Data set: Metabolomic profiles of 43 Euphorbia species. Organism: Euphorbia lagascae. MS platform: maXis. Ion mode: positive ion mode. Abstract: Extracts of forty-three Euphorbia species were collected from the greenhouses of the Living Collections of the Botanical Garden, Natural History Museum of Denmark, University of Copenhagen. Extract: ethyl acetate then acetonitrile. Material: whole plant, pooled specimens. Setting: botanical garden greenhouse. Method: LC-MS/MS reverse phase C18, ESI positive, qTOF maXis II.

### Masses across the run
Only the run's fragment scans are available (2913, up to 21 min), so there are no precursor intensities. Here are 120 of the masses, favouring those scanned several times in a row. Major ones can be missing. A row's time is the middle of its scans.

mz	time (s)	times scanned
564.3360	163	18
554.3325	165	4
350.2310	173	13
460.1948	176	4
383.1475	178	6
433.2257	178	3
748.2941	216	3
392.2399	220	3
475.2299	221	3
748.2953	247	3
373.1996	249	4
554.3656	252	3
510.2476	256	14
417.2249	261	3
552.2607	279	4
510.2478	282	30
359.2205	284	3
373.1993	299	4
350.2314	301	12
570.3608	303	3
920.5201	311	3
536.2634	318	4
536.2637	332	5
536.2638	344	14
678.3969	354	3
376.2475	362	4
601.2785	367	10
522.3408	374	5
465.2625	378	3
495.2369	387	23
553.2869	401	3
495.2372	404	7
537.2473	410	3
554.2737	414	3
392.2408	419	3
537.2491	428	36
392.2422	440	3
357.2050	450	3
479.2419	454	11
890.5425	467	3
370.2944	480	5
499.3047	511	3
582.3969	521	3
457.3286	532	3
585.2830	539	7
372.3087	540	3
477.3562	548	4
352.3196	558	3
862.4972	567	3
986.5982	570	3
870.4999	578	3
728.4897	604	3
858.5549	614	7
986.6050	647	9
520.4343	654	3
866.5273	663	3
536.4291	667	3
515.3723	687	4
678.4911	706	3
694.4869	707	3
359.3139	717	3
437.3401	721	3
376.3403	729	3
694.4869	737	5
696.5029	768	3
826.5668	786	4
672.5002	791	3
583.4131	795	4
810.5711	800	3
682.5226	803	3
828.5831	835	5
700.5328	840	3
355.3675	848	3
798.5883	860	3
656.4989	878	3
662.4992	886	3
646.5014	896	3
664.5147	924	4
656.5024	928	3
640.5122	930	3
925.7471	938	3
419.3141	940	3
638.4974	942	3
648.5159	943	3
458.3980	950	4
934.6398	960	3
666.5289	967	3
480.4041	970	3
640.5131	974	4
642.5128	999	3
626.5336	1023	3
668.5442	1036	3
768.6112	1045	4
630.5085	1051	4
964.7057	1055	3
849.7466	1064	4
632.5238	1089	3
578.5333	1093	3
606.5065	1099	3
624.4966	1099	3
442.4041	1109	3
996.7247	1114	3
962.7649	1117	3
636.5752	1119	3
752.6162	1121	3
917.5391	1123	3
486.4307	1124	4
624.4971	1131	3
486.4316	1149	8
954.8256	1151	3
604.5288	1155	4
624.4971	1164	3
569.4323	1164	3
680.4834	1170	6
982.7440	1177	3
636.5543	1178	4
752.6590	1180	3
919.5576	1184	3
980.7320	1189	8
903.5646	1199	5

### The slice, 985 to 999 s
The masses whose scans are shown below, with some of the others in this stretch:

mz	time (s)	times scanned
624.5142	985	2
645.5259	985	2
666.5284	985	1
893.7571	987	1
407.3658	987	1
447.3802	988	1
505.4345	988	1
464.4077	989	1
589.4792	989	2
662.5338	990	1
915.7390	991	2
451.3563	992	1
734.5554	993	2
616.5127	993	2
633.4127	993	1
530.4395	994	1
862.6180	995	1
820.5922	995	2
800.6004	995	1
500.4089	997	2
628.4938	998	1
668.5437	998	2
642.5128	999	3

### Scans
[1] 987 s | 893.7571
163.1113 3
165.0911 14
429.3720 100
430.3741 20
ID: Ion formula C58H101O6+; adduct and structure open. This ion alone may not settle the call.

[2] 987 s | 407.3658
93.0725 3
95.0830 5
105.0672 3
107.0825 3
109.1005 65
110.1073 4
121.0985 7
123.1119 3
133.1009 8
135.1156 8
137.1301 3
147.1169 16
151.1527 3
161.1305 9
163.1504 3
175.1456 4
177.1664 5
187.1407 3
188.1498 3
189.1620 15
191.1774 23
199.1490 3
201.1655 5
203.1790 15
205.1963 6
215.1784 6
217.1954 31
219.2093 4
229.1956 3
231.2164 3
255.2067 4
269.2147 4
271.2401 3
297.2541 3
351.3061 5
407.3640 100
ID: Ion formula C30H47+; adduct and structure open.
Peak formulas, by exact mass:
407.3640 C30H47+ precursor
297.2541 C22H33+ loss of C8H14
271.2401 C20H31+ loss of C10H16
219.2093 C16H27+ loss of C14H20
215.1784 C16H23+ loss of C14H24
203.1790 C15H23+
191.1774 C14H23+
189.1620 C14H21+
109.1005 C8H13+
Ranked candidates for C30H50O2 [M+H-2H2O]+:
Betulin, C=C(C)C1CCC2(CO)CCC3(C)C(CCC4C5(C)CCC(O)C(C)(C)C5CCC43C)C12 (0.13)
not listed (0.87)

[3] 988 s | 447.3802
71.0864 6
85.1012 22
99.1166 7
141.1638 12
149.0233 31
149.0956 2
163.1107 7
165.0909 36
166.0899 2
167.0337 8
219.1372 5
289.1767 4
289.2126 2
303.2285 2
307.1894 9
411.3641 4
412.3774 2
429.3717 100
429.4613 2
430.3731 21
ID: Ion formula probably C29H51O3+. This ion alone may not settle the call.
Peak formulas, by exact mass:
429.3717 C29H49O2+ loss of H2O
219.1372 C14H19O2+
163.1107 C11H15O+
99.1166 C7H15+
85.1012 C6H13+

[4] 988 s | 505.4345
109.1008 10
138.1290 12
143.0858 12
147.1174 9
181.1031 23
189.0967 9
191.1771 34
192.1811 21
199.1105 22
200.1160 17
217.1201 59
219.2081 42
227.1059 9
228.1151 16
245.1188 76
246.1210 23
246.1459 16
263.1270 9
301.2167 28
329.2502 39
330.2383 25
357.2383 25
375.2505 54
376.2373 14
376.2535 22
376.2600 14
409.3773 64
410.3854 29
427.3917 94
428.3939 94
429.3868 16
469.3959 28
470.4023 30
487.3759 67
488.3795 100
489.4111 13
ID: By mass alone: 109.1008 C8H13+. No confident formula. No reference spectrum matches.

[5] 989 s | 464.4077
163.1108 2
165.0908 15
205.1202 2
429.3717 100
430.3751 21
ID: Likely formula C29H50O3 ([M+NH4]+, ion C29H54NO3+). Class: Prenol lipids.
Peak formulas, by exact mass:
429.3717 C29H49O2+ loss of H2O + NH3

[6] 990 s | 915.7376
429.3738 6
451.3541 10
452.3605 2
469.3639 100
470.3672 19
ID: Appears at about the same time as scan 5, and the two masses fit one molecule, C29H50O3, as [M+NH4]+ there and [2M+Na]+ here. So this ion is probably C58H100NaO6+.
Peak formulas, by exact mass:
451.3541 C31H47O2+

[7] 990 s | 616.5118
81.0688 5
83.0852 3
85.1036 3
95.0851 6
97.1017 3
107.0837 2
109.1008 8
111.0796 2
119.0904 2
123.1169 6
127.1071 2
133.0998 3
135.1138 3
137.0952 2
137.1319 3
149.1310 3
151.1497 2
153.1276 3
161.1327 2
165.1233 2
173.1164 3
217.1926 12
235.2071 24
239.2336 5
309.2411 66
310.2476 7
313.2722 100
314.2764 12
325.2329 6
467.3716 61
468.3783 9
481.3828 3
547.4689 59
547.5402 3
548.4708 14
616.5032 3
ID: Ion formula probably C35H70NO7+.
Peak formulas, by exact mass:
616.5032 C35H70NO7+ precursor
313.2722 C19H37O3+
309.2411 C19H33O3+
217.1926 C16H25+
123.1169 C9H15+
109.1008 C8H13+
95.0851 C7H11+
81.0688 C6H9+

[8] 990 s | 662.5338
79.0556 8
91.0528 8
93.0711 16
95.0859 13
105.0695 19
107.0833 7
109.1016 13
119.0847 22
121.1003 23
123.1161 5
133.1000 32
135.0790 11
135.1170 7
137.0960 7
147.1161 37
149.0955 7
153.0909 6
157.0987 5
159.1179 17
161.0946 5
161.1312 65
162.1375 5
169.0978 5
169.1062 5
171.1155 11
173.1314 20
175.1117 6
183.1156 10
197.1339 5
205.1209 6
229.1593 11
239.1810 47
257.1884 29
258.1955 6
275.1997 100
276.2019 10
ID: Likely formula C40H68O6 ([M+NH4]+, ion C40H72NO6+).
Peak formulas, by exact mass:
275.1997 C18H27O2+
257.1884 C18H25O+
205.1209 C13H17O2+
183.1156 C14H15+
173.1314 C13H17+
171.1155 C13H15+
161.0946 C11H13O+
149.0955 C10H13O+
137.0960 C9H13O+
135.0790 C9H11O+
123.1161 C9H15+
119.0847 C9H11+
105.0695 C8H9+
91.0528 C7H7+

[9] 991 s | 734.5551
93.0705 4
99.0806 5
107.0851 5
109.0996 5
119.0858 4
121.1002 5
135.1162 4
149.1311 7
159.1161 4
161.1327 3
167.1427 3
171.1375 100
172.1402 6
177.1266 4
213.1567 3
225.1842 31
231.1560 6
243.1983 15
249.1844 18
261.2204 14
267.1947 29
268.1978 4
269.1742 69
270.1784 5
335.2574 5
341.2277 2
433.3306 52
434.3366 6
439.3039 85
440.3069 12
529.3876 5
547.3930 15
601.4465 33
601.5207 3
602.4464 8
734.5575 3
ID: By mass alone: 171.1375 C10H19O2+, 107.0851 C8H11+. No confident formula. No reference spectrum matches.

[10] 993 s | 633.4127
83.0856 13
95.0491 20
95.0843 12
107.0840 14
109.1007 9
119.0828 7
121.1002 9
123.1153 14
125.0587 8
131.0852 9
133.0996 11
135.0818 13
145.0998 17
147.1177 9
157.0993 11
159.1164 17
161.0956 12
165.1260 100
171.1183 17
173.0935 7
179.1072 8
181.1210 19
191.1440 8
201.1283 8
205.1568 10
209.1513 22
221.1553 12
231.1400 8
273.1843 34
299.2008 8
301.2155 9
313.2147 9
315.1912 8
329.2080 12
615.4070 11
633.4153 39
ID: Ion formula probably C40H57O6+.
Peak formulas, by exact mass:
633.4153 C40H57O6+ precursor
329.2080 C21H29O3+
313.2147 C21H29O2+
301.2155 C20H29O2+
273.1843 C18H25O2+
209.1513 C13H21O2+
205.1568 C14H21O+
181.1210 C11H17O2+
165.1260 C11H17O+
161.0956 C11H13O+
159.1164 C12H15+
157.0993 C12H13+
145.0998 C11H13+
131.0852 C10H11+
125.0587 C7H9O2+
123.1153 C9H15+
109.1007 C8H13+
107.0840 C8H11+
95.0843 C7H11+
95.0491 C6H7O+
83.0856 C6H11+

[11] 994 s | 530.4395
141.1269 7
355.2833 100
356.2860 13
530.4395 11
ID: Ion formula C30H60NO6+; adduct and structure open.
Peak formulas, by exact mass:
530.4395 C30H60NO6+ precursor
355.2833 C21H39O4+ loss of C9H21NO2
141.1269 C9H17O+

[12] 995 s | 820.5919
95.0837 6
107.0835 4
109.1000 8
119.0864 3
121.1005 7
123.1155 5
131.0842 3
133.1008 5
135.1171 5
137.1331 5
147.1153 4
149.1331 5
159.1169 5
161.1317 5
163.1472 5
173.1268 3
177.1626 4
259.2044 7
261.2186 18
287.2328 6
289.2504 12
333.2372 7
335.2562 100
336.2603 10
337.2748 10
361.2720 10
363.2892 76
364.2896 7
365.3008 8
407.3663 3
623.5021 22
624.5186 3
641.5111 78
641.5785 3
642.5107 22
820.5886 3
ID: The ion is best explained as C47H82NO10+.
Peak formulas, by exact mass:
820.5886 C47H82NO10+ precursor
641.5111 C41H69O5+ loss of C6H13NO5
365.3008 C23H41O3+
363.2892 C26H37N+•
361.2720 C23H37O3+
335.2562 C21H35O3+
289.2504 C20H33O+
261.2186 C18H29O+
259.2044 C18H27O+
163.1472 C12H19+
123.1155 C9H15+
109.1000 C8H13+

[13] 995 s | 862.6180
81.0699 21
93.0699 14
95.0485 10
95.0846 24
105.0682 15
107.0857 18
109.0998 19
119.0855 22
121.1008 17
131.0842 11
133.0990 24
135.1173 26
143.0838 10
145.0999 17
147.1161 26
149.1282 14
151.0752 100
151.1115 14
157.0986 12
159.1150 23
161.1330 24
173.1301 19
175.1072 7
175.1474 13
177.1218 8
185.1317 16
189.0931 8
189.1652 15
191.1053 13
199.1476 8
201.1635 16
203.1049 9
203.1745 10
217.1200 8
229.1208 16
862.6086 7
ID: By mass alone: 159.1150 C12H15+, 145.0999 C11H13+, 143.0838 C11H11+, 131.0842 C10H11+, 109.0998 C8H13+, 105.0682 C8H9+, 95.0846 C7H11+, 95.0485 C6H7O+, 93.0699 C7H9+, 81.0699 C6H9+. No confident formula. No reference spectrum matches.

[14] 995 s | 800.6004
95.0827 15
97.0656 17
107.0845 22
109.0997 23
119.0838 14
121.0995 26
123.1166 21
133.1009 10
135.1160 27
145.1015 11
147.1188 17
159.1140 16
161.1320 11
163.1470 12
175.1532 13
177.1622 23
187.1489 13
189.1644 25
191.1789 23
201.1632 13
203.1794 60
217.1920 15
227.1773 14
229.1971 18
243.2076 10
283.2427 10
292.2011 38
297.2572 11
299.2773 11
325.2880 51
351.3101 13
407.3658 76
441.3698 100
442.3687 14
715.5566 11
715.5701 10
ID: Likely formula C48H78O8 ([M+NH4]+, ion C48H82NO8+).
Peak formulas, by exact mass:
715.5701 C44H77NO6+•
441.3698 C30H49O2+
407.3658 C30H47+
325.2880 C24H37+
292.2011 C18H28O3+•
243.2076 C18H27+
227.1773 C17H23+
201.1632 C15H21+
191.1789 C14H23+
177.1622 C13H21+
163.1470 C12H19+
123.1166 C9H15+
119.0838 C9H11+
109.0997 C8H13+
107.0845 C8H11+

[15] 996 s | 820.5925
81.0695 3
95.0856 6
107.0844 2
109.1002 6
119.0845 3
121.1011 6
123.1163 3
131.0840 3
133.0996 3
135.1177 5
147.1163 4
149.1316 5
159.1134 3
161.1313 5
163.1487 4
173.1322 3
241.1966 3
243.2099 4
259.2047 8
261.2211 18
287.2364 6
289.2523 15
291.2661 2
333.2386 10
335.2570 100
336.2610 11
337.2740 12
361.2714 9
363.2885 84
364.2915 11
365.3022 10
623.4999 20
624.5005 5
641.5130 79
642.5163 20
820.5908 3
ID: The ion is best explained as C47H82NO10+.
Peak formulas, by exact mass:
820.5908 C47H82NO10+ precursor
641.5130 C44H67NO2+•
623.4999 C41H67O4+ loss of C6H15NO6
365.3022 C23H41O3+
361.2714 C23H37O3+
337.2740 C24H35N+•
335.2570 C21H35O3+
333.2386 C21H33O3+
259.2047 C18H27O+
109.1002 C8H13+
95.0856 C7H11+

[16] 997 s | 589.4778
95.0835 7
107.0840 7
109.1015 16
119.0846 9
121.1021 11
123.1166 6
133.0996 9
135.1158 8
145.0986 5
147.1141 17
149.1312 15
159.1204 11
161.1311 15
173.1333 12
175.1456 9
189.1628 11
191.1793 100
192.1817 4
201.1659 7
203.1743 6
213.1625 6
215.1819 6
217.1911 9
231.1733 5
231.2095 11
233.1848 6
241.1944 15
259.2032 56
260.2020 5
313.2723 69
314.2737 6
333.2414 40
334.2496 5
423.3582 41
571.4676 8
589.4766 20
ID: By mass alone: 123.1166 C9H15+, 119.0846 C9H11+, 107.0840 C8H11+. No confident formula. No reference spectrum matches.

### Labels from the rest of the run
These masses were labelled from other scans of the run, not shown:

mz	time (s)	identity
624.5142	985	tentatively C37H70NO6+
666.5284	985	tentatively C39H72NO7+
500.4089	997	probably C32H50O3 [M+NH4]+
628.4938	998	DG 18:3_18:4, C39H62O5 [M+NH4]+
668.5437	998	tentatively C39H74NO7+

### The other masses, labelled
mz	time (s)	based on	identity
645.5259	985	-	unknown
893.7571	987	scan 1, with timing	probably [2M+H]+ of the molecule that gives 464.4077 (C29H50O3)
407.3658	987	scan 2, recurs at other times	C30H47+ (perhaps background, or a peak's tail)
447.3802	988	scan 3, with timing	probably [M+H]+ of the molecule that gives 464.4077 (C29H50O3)
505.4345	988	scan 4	unknown
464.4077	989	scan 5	probably C29H50O3 [M+NH4]+
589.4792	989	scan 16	unknown
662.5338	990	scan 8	probably C40H68O6 [M+NH4]+
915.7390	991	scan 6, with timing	probably [2M+Na]+ of the molecule that gives 464.4077 (C29H50O3)
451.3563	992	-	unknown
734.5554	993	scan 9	unknown
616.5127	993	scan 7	tentatively C35H70NO7+
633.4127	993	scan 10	tentatively C40H57O6+
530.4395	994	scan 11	C30H60NO6+
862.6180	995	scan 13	unknown
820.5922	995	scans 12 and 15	C47H82NO10+
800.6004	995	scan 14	probably C48H78O8 [M+NH4]+
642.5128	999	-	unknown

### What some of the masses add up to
- At 989 s, 4 masses probably come from one molecule, C29H50O3: 464.4077 [M+NH4]+, 447.3802 [M+H]+, 893.7571 [2M+H]+ and 915.7390 [2M+Na]+.